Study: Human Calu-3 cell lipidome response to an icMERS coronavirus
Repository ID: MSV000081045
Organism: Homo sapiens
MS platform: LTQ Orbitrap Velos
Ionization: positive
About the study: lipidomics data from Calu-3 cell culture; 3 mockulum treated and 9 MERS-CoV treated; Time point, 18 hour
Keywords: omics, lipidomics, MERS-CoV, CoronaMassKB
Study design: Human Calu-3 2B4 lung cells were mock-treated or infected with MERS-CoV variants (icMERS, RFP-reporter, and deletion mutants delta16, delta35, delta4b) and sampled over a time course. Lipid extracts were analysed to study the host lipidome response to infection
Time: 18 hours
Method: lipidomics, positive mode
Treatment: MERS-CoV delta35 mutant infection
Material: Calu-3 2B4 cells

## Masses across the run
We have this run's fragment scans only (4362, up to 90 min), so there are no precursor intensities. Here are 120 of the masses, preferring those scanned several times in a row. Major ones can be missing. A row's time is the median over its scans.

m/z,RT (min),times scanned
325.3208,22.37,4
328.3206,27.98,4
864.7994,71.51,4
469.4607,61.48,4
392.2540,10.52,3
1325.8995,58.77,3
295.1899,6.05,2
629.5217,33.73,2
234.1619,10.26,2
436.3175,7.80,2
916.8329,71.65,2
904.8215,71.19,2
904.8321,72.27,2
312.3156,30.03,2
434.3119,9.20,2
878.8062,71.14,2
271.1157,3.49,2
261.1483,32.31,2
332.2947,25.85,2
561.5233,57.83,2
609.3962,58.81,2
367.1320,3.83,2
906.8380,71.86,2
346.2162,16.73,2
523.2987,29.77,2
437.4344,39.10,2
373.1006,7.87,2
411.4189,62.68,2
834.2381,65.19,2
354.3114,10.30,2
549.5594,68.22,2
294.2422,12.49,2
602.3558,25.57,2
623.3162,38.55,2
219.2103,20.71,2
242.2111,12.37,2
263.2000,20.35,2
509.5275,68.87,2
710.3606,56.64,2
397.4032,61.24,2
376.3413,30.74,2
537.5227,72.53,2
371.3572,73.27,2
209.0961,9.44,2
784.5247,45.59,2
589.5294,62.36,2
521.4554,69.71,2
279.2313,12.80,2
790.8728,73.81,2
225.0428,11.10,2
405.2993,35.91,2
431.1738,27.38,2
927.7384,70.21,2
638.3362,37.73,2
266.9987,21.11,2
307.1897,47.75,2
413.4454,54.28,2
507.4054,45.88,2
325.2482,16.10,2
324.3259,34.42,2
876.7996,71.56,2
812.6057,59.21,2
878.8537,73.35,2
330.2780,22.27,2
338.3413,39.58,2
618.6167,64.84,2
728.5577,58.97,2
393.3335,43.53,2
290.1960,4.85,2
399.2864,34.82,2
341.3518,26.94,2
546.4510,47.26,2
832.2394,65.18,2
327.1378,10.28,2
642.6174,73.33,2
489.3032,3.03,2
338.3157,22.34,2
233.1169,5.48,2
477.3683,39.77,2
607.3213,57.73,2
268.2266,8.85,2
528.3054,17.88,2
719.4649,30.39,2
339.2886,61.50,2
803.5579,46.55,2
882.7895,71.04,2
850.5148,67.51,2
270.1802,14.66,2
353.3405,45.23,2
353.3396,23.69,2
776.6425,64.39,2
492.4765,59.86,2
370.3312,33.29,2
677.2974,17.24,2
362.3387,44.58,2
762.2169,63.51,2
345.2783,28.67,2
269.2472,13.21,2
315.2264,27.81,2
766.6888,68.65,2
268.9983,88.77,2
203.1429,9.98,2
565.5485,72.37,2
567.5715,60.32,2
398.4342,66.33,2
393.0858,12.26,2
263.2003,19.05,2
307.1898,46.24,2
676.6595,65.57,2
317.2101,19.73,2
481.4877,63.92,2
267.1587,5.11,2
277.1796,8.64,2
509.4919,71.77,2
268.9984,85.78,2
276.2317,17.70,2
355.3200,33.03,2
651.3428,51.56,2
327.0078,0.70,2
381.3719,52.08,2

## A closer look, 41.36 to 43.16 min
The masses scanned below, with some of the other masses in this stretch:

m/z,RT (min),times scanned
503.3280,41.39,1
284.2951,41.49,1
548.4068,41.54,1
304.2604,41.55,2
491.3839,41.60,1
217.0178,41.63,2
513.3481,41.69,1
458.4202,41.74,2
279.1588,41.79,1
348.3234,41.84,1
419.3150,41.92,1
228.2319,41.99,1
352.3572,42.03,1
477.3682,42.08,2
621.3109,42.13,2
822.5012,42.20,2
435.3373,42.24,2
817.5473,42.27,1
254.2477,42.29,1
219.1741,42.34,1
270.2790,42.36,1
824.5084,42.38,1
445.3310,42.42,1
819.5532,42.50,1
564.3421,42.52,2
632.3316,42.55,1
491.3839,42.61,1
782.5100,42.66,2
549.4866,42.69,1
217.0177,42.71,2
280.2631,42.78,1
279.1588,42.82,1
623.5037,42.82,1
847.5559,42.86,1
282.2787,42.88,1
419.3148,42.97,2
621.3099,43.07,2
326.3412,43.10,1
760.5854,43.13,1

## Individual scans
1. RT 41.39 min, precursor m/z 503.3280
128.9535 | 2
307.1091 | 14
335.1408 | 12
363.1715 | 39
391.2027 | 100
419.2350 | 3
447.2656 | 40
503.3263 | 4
[M+H]+ of C30H47O4P; best candidate, uncertain: bis(2,4-ditert-butylphenyl) ethyl phosphate, CCOP(=O)(Oc1ccc(C(C)(C)C)cc1C(C)(C)C)Oc1ccc(C(C)(C)C)cc1C(C)(C)C. Likely class: Organic phosphoric acids and derivatives.
Chance of each structure for C30H47O4P [M+H]+: bis(2,4-ditert-butylphenyl) ethyl phosphate, CCOP(=O)(Oc1ccc(C(C)(C)C)cc1C(C)(C)C)Oc1ccc(C(C)(C)C)cc1C(C)(C)C: 0.65 | other: 0.35
Fragment ions: 307.1091 = C16H20O4P+ | 335.1408 = C18H24O4P+ | 363.1715 = C20H28O4P+ | 391.2027 = C22H32O4P+ | 447.2656 = C26H40O4P+ (C4H8 lost) | 503.3263 = C30H48O4P+ precursor

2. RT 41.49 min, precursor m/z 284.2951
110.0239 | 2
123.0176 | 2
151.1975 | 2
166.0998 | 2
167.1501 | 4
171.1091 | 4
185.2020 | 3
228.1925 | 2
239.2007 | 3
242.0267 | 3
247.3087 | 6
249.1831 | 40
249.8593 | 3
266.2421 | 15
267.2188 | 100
Ion formula probably C18H38NO+. This scan alone may not settle the call. Much of the strong signal is not assigned to this ion.

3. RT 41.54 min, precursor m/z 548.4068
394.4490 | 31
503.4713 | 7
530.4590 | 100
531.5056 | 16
Ion formula probably C29H59NO6P+. This scan alone may not settle the call. Much of the strong signal is not assigned to this ion.

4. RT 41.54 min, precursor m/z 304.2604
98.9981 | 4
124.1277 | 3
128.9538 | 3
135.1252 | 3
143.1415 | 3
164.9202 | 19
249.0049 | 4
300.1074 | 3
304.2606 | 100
Ion formula C18H35NNaO+; adduct and structure open. Another ion of the same compound would help confirm this.

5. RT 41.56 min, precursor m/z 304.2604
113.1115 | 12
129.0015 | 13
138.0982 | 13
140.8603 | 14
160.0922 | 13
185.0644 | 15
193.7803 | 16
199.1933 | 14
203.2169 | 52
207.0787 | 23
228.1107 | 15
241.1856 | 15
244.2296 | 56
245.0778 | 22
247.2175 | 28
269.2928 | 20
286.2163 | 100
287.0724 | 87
Ion formula C18H35NNaO+; adduct and structure open. Another ion of the same compound would help confirm this.

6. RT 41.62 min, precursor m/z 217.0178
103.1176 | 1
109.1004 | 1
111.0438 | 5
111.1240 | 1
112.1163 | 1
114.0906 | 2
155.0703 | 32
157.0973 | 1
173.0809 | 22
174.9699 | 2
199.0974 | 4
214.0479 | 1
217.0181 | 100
By mass alone: 111.0438 C6H7O2+.

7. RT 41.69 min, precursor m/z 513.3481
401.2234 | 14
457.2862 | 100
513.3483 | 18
Ion formula probably C32H50O3P+.
Chance of each structure for C32H49O3P [M+H]+: CC(C)COp1oc2c(C(C)(C)C)cc(C(C)(C)C)cc2c2cc(C(C)(C)C)cc(C(C)(C)C)c2o1: 0.12 | CCCCOp1oc2c(C(C)(C)C)cc(C(C)(C)C)cc2c2cc(C(C)(C)C)cc(C(C)(C)C)c2o1 (in silico): 0.08 | CC(C)COp1oc2c(CC(C)C)cc(CC(C)C)cc2c2cc(CC(C)C)cc(CC(C)C)c2o1: 0.04 | other: 0.76
Fragment ions: 401.2234 = C24H34O3P+ | 457.2862 = C28H42O3P+ (C4H8 lost) | 513.3483 = C32H50O3P+ precursor

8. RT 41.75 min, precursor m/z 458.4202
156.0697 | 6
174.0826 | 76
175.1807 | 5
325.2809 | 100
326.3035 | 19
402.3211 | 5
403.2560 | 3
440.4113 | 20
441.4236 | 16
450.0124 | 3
Ion formula C27H56NO4+; adduct and structure open. This scan alone may not settle the call.

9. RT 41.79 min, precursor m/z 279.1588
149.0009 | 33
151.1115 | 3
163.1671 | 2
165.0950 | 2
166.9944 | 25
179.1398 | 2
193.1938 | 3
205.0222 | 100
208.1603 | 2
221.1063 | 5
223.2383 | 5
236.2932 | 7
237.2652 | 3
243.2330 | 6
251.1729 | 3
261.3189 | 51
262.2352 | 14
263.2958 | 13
Ion formula C16H23O4+; adduct and structure open. This scan alone may not settle the call. Much of the strong signal is not assigned to this ion.

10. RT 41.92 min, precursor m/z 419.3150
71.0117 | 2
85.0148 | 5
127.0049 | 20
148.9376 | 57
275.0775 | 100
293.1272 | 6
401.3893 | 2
Ion formula probably C26H43O4+. This scan alone may not settle the call. Much of the strong signal is not assigned to this ion.

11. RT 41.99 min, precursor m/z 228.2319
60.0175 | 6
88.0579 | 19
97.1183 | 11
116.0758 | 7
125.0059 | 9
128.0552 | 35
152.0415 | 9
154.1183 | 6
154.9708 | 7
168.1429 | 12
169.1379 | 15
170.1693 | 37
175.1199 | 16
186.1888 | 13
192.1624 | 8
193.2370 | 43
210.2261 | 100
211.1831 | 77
Ion formula probably C14H30NO+. This scan alone may not settle the call.

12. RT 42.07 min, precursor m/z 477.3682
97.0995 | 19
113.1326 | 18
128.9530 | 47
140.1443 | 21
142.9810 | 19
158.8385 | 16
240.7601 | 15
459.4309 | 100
Ion formula probably C28H49N2O4+. This scan alone may not settle the call.

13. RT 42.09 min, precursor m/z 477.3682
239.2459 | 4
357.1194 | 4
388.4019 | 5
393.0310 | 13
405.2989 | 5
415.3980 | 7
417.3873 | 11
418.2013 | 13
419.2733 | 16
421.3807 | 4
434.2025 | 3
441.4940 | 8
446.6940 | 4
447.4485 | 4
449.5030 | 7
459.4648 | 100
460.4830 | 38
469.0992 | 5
Ion formula probably C28H49N2O4+. This scan alone may not settle the call.

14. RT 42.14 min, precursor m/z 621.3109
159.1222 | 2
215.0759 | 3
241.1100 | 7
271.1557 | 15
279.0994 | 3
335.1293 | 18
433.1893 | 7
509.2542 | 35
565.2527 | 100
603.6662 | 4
Ion formula C33H51O7P2+; adduct and structure open. This scan alone may not settle the call.

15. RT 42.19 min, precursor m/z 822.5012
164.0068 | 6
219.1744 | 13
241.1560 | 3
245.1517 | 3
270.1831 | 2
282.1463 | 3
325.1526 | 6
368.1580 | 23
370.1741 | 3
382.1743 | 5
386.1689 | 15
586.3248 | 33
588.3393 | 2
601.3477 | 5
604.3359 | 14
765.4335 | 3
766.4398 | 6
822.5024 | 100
C48H69N3NaO7+; most likely C48H69N3O7 as [M+Na]+. No structure assigned.
Chance of each structure for C48H69N3O7 [M+Na]+: CC(C)(C)c1cc(Cn2c(=O)n(Cc3cc(C(C)(C)C)c(O)c(C(C)(C)C)c3)c(=O)n(Cc3cc(C(C)(C)C)c(O)c(C(C)(C)CO)c3)c2=O)cc(C(C)(C)C)c1O (in silico): 0.07 | CC(C)(C)c1cc(Cn2c(=O)n(Cc3cc(C(C)(C)C)c(O)c(C(C)(C)C)c3)c(=O)n(C(O)c3cc(C(C)(C)C)c(O)c(C(C)(C)C)c3)c2=O)cc(C(C)(C)C)c1O (in silico): 0.04 | CC(C)(C)c1cc(Cn2c(=O)n(Cc3cc(C(C)(C)C)c(O)c(C(C)(C)C)c3)c(=O)n(Cc3cc(C(C)(C)C)c(O)c(C(C)(C)C)c3O)c2=O)cc(C(C)(C)C)c1O (in silico): 0.04 | other: 0.85
Fragment ions: 164.0068 = C4H3N3NaO3+ | 219.1744 = C15H23O+ | 241.1560 = C15H22NaO+ | 245.1517 = C14H22NaO2+ | 270.1831 = C16H25NNaO+ | 282.1463 = C16H21NNaO2+ | 325.1526 = C17H22N2NaO3+ | 368.1580 = C18H23N3NaO4+ | 370.1741 = C18H25N3NaO4+ | 382.1743 = C19H25N3NaO4+ | 386.1689 = C18H25N3NaO5+ | 586.3248 = C33H45N3NaO5+ | 588.3393 = C33H47N3NaO5+ | 766.4398 = C44H61N3NaO7+ (C4H8 lost) | 822.5024 = C48H69N3NaO7+ precursor

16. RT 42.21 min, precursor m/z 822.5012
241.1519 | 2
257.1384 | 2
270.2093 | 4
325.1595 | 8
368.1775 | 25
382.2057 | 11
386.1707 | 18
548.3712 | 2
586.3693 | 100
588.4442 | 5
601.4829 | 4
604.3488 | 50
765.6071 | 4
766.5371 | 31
C48H69N3NaO7+; most likely C48H69N3O7 as [M+Na]+. No structure assigned. This scan alone may not settle the call.
Chance of each structure for C48H69N3O7 [M+Na]+: CC(C)(C)c1cc(Cn2c(=O)n(Cc3cc(C(C)(C)C)c(O)c(C(C)(C)C)c3)c(=O)n(Cc3cc(C(C)(C)C)c(O)c(C(C)(C)CO)c3)c2=O)cc(C(C)(C)C)c1O (in silico): 0.05 | CC(C)(C)c1cc(Cn2c(=O)n(Cc3cc(C(C)(C)C)c(O)c(C(C)(C)C)c3)c(=O)n(C(O)c3cc(C(C)(C)C)c(O)c(C(C)(C)C)c3)c2=O)cc(C(C)(C)C)c1O (in silico): 0.03 | CC(C)(C)c1cc(Cn2c(=O)n(Cc3cc(C(C)(C)C)c(O)c(C(C)(C)C)c3)c(=O)n(Cc3cc(C(C)(C)C)c(O)c(C(C)(C)C)c3O)c2=O)cc(C(C)(C)C)c1O (in silico): 0.03 | other: 0.89
Fragment ions: 325.1595 = C24H21O+ | 368.1775 = C26H24O2+• | 386.1707 = C20H24N3O5+ | 586.3693 = C32H53NNaO7+ | 604.3488 = C37H47N3NaO3+

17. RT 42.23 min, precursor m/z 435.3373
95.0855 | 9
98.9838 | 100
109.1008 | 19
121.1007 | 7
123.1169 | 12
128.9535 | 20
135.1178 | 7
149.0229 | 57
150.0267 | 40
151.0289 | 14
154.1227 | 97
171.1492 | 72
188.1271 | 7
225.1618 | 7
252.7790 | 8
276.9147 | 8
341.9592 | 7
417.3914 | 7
By mass alone: 171.1492 C9H19N2O+, 154.1227 C9H16NO+, 123.1169 C9H15+, 121.1007 C9H13+, 109.1008 C8H13+, 95.0855 C7H11+.

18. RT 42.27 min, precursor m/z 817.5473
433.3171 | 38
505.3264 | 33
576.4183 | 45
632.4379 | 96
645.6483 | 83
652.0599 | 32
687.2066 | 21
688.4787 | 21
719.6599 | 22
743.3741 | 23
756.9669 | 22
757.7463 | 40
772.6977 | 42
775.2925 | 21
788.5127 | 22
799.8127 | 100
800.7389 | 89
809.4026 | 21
Appears at about the same time as scan 15, and the two masses fit one molecule, C48H69N3O7, as [M+Na]+ there and [M+NH4]+ here. So this ion is probably C48H73N4O7+.

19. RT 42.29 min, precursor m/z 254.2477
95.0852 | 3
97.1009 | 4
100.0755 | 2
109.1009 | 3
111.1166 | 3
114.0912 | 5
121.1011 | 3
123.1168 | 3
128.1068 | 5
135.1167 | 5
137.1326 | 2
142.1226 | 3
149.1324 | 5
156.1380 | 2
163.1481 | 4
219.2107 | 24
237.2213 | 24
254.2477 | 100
C16H32NO+; most likely C16H31NO as [M+H]+. No structure assigned. Likely class: Fatty Acyls.
Fragment ions: 95.0852 = C7H11+ | 97.1009 = C7H13+ | 100.0755 = C5H10NO+ | 109.1009 = C8H13+ | 111.1166 = C8H15+ | 114.0912 = C6H12NO+ | 121.1011 = C9H13+ | 123.1168 = C9H15+ | 128.1068 = C7H14NO+ | 135.1167 = C10H15+ | 137.1326 = C10H17+ | 142.1226 = C8H16NO+ | 156.1380 = C9H18NO+ (C7H14 lost) | 219.2107 = C16H27+ (H2O + NH3 lost) | 237.2213 = C16H29O+ (NH3 lost) | 254.2477 = C16H32NO+ precursor

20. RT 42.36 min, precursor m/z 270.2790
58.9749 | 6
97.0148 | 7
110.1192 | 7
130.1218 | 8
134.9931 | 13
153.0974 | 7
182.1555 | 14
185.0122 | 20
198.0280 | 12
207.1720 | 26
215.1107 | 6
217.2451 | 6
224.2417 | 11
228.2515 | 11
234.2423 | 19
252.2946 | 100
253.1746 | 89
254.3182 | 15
Ion formula probably C17H36NO+. This scan alone may not settle the call.

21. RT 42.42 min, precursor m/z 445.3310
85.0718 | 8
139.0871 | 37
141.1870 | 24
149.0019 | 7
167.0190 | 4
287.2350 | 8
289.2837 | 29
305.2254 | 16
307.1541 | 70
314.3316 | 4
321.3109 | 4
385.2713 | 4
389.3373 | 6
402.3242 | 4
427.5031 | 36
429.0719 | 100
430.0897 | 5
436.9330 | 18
Ion formula probably C28H45O4+. This scan alone may not settle the call. Much of the strong signal is not assigned to this ion.

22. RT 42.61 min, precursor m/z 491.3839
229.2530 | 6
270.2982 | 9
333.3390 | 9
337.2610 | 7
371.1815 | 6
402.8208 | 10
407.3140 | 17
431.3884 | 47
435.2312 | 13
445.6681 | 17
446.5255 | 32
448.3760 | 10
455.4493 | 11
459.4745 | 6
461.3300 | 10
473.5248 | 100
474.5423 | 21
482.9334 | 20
Ion formula probably C29H51N2O4+. This scan alone may not settle the call. Much of the strong signal is not assigned to this ion.

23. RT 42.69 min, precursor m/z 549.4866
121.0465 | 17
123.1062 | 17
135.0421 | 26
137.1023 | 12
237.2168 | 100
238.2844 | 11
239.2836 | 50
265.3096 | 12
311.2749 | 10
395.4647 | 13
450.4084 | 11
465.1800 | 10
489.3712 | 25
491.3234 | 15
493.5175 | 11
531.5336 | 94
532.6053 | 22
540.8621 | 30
Ion formula C35H65O4+; adduct and structure open. This scan alone may not settle the call.

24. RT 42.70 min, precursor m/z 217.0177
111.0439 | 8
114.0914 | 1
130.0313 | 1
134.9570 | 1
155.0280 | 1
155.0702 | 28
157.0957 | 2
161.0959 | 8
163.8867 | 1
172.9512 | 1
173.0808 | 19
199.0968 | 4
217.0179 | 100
By mass alone: 111.0439 C6H7O2+.

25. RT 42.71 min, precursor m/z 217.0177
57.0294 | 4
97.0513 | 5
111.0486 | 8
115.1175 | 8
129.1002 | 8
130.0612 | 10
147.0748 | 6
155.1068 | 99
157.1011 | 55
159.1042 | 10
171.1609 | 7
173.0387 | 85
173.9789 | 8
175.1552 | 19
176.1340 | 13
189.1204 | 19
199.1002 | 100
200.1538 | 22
Not annotated.

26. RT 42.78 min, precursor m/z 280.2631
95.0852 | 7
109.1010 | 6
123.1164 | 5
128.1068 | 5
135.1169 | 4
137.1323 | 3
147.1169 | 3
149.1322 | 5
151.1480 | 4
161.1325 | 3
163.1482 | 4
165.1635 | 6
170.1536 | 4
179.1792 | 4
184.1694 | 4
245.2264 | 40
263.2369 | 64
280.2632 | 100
Ion formula C18H34NO+; adduct and structure open. Likely class: Fatty Acyls.
Fragment ions: 95.0852 = C7H11+ | 109.1010 = C8H13+ | 123.1164 = C9H15+ | 128.1068 = C7H14NO+ | 135.1169 = C10H15+ | 137.1323 = C10H17+ | 147.1169 = C11H15+ | 149.1322 = C11H17+ | 151.1480 = C11H19+ | 163.1482 = C12H19+ | 165.1635 = C12H21+ | 170.1536 = C10H20NO+ | 179.1792 = C13H23+ | 184.1694 = C11H22NO+ (C7H12 lost) | 245.2264 = C18H29+ (H2O + NH3 lost) | 263.2369 = C18H31O+ (NH3 lost) | 280.2632 = C18H34NO+ precursor

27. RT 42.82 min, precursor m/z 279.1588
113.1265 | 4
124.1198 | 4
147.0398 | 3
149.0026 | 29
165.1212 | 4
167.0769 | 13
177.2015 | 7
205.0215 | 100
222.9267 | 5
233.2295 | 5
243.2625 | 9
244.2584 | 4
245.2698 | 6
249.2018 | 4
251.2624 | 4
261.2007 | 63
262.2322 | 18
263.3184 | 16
Ion formula probably C16H23O4+. This scan alone may not settle the call. Much of the strong signal is not assigned to this ion.

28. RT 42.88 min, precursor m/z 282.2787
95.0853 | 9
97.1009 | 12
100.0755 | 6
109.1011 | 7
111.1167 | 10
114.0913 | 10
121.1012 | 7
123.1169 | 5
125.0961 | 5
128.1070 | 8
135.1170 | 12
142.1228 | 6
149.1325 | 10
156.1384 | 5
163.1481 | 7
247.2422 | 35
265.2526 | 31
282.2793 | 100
FA 18:1 amide, C18H35NO, [M+H]+ (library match). Class: fatty acid amide.
Fragment ions: 95.0853 = C7H11+ | 97.1009 = C7H13+ | 100.0755 = C5H10NO+ | 109.1011 = C8H13+ | 111.1167 = C8H15+ | 114.0913 = C6H12NO+ | 121.1012 = C9H13+ | 123.1169 = C9H15+ | 125.0961 = C8H13O+ | 128.1070 = C7H14NO+ | 135.1170 = C10H15+ | 142.1228 = C8H16NO+ | 149.1325 = C11H17+ | 156.1384 = C9H18NO+ | 247.2422 = C18H31+ (H2O + NH3 lost) | 265.2526 = C18H33O+ (NH3 lost) | 282.2793 = C18H36NO+ precursor

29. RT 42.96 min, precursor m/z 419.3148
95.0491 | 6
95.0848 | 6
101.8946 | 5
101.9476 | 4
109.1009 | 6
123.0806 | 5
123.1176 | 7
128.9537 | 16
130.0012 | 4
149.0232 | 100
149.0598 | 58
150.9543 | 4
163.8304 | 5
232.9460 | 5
C26H43O4+; most likely C26H42O4 as [M+H]+. No structure assigned. Likely class: Benzene and substituted derivatives.
Chance of each structure for C26H42O4 [M+H]+: Diisononyl phthalate, CC(C)CCCCCCOC(=O)c1ccccc1C(=O)OCCCCCCC(C)C: 0.24 | 2-(16-methylheptadecoxycarbonyl)benzoic acid, CC(C)CCCCCCCCCCCCCCCOC(=O)c1ccccc1C(=O)O: 0.07 | 2-octadecoxycarbonylbenzoic acid, CCCCCCCCCCCCCCCCCCOC(=O)c1ccccc1C(=O)O: 0.06 | Octyl decyl phthalate, CCCCCCCCCCOC(=O)c1ccccc1C(=O)OCCCCCCCC: 0.04 | bis(2,3-dimethylheptan-2-yl) benzene-1,2-dicarboxylate, CCCCC(C)C(C)(C)OC(=O)c1ccccc1C(=O)OC(C)(C)C(C)CCCC: 0.03 | other: 0.56
Fragment ions: 95.0491 = C6H7O+ | 95.0848 = C7H11+ | 109.1009 = C8H13+ | 123.0806 = C8H11O+ | 123.1176 = C9H15+ | 149.0232 = C8H5O3+ | 149.0598 = C9H9O2+

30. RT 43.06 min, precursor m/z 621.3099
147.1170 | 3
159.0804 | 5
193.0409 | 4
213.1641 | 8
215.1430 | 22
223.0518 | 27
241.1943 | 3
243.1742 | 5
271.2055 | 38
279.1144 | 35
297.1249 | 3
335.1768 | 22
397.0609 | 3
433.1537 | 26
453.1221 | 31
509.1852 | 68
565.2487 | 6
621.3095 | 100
C33H51O7P2+; most likely C33H50O7P2 as [M+H]+. No structure assigned. Likely class: Benzene and substituted derivatives.
Fragment ions: 147.1170 = C11H15+ | 159.0804 = C11H11O+ | 213.1641 = C16H21+ | 215.1430 = C15H19O+ | 223.0518 = C11H12O3P+ | 241.1943 = C18H25+ | 243.1742 = C17H23O+ | 271.2055 = C19H27O+ | 279.1144 = C15H20O3P+ | 297.1249 = C15H22O4P+ | 335.1768 = C19H28O3P+ | 397.0609 = C17H19O7P2+ | 433.1537 = C19H31O7P2+ | 453.1221 = C21H27O7P2+ | 509.1852 = C25H35O7P2+ | 565.2487 = C29H43O7P2+ (C4H8 lost) | 621.3095 = C33H51O7P2+ precursor

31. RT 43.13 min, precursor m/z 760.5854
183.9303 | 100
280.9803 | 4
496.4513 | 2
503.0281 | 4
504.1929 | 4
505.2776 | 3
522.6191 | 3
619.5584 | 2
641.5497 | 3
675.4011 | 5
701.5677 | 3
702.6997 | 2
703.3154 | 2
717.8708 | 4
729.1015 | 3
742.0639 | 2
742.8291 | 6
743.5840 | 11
Ion formula probably C42H83NO8P+. This scan alone may not settle the call. Much of the strong signal is not assigned to this ion.

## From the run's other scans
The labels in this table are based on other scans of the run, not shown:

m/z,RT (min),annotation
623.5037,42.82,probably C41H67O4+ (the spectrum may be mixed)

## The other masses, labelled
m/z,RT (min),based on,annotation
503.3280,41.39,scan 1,"tentatively bis(2,4-ditert-butylphenyl) ethyl phosphate, C30H47O4P [M+H]+, usually a lab contaminant"
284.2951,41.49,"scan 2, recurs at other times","tentatively C18H38NO+ (the spectrum may be mixed) (perhaps background, or a peak's tail)"
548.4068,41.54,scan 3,tentatively C29H59NO6P+ (the spectrum may be mixed)
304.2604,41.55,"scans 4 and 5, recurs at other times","probably C18H35NNaO+ (perhaps background, or a peak's tail)"
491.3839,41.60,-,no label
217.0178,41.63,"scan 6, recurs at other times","no label (perhaps background, or a peak's tail)"
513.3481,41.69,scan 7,tentatively C32H50O3P+
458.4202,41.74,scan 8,probably C27H56NO4+
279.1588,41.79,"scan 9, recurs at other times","probably C16H23O4+ (the spectrum may be mixed) (perhaps background, or a peak's tail)"
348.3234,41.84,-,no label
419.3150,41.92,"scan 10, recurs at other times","tentatively C26H43O4+ (the spectrum may be mixed) (perhaps background, or a peak's tail)"
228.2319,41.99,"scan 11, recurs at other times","tentatively C14H30NO+ (perhaps background, or a peak's tail)"
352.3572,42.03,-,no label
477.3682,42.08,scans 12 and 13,tentatively C28H49N2O4+
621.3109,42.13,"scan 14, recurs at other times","probably C33H51O7P2+ (perhaps background, or a peak's tail)"
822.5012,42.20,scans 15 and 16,probably C48H69N3O7 [M+Na]+
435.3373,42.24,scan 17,no label
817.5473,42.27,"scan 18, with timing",probably [M+NH4]+ of the molecule that gives 822.5012 (C48H69N3O7)
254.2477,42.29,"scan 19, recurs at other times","probably C16H31NO [M+H]+ (perhaps background, or a peak's tail)"
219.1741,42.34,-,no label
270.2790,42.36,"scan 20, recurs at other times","tentatively C17H36NO+ (perhaps background, or a peak's tail)"
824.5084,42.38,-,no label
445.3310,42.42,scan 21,tentatively C28H45O4+ (the spectrum may be mixed)
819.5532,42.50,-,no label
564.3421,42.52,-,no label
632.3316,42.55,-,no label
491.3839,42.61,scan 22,tentatively C29H51N2O4+ (the spectrum may be mixed)
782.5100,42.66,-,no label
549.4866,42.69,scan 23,probably C35H65O4+
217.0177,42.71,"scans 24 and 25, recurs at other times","no label (perhaps background, or a peak's tail)"
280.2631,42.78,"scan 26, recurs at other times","C18H34NO+ (perhaps background, or a peak's tail)"
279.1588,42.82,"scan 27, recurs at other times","tentatively C16H23O4+ (the spectrum may be mixed) (perhaps background, or a peak's tail)"
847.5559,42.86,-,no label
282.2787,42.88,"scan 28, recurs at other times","putatively FA 18:1 amide, C18H35NO [M+H]+, usually a lab contaminant (perhaps background, or a peak's tail)"
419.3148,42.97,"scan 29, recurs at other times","probably C26H42O4 [M+H]+ (perhaps background, or a peak's tail)"
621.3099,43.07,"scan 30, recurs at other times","probably C33H50O7P2 [M+H]+ (perhaps background, or a peak's tail)"
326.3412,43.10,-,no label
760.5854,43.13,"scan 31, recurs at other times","tentatively C42H83NO8P+ (the spectrum may be mixed) (perhaps background, or a peak's tail)"

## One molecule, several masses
- At 42.20 min, 2 masses probably come from one molecule, C48H69N3O7: 822.5012 [M+Na]+ and 817.5473 [M+NH4]+.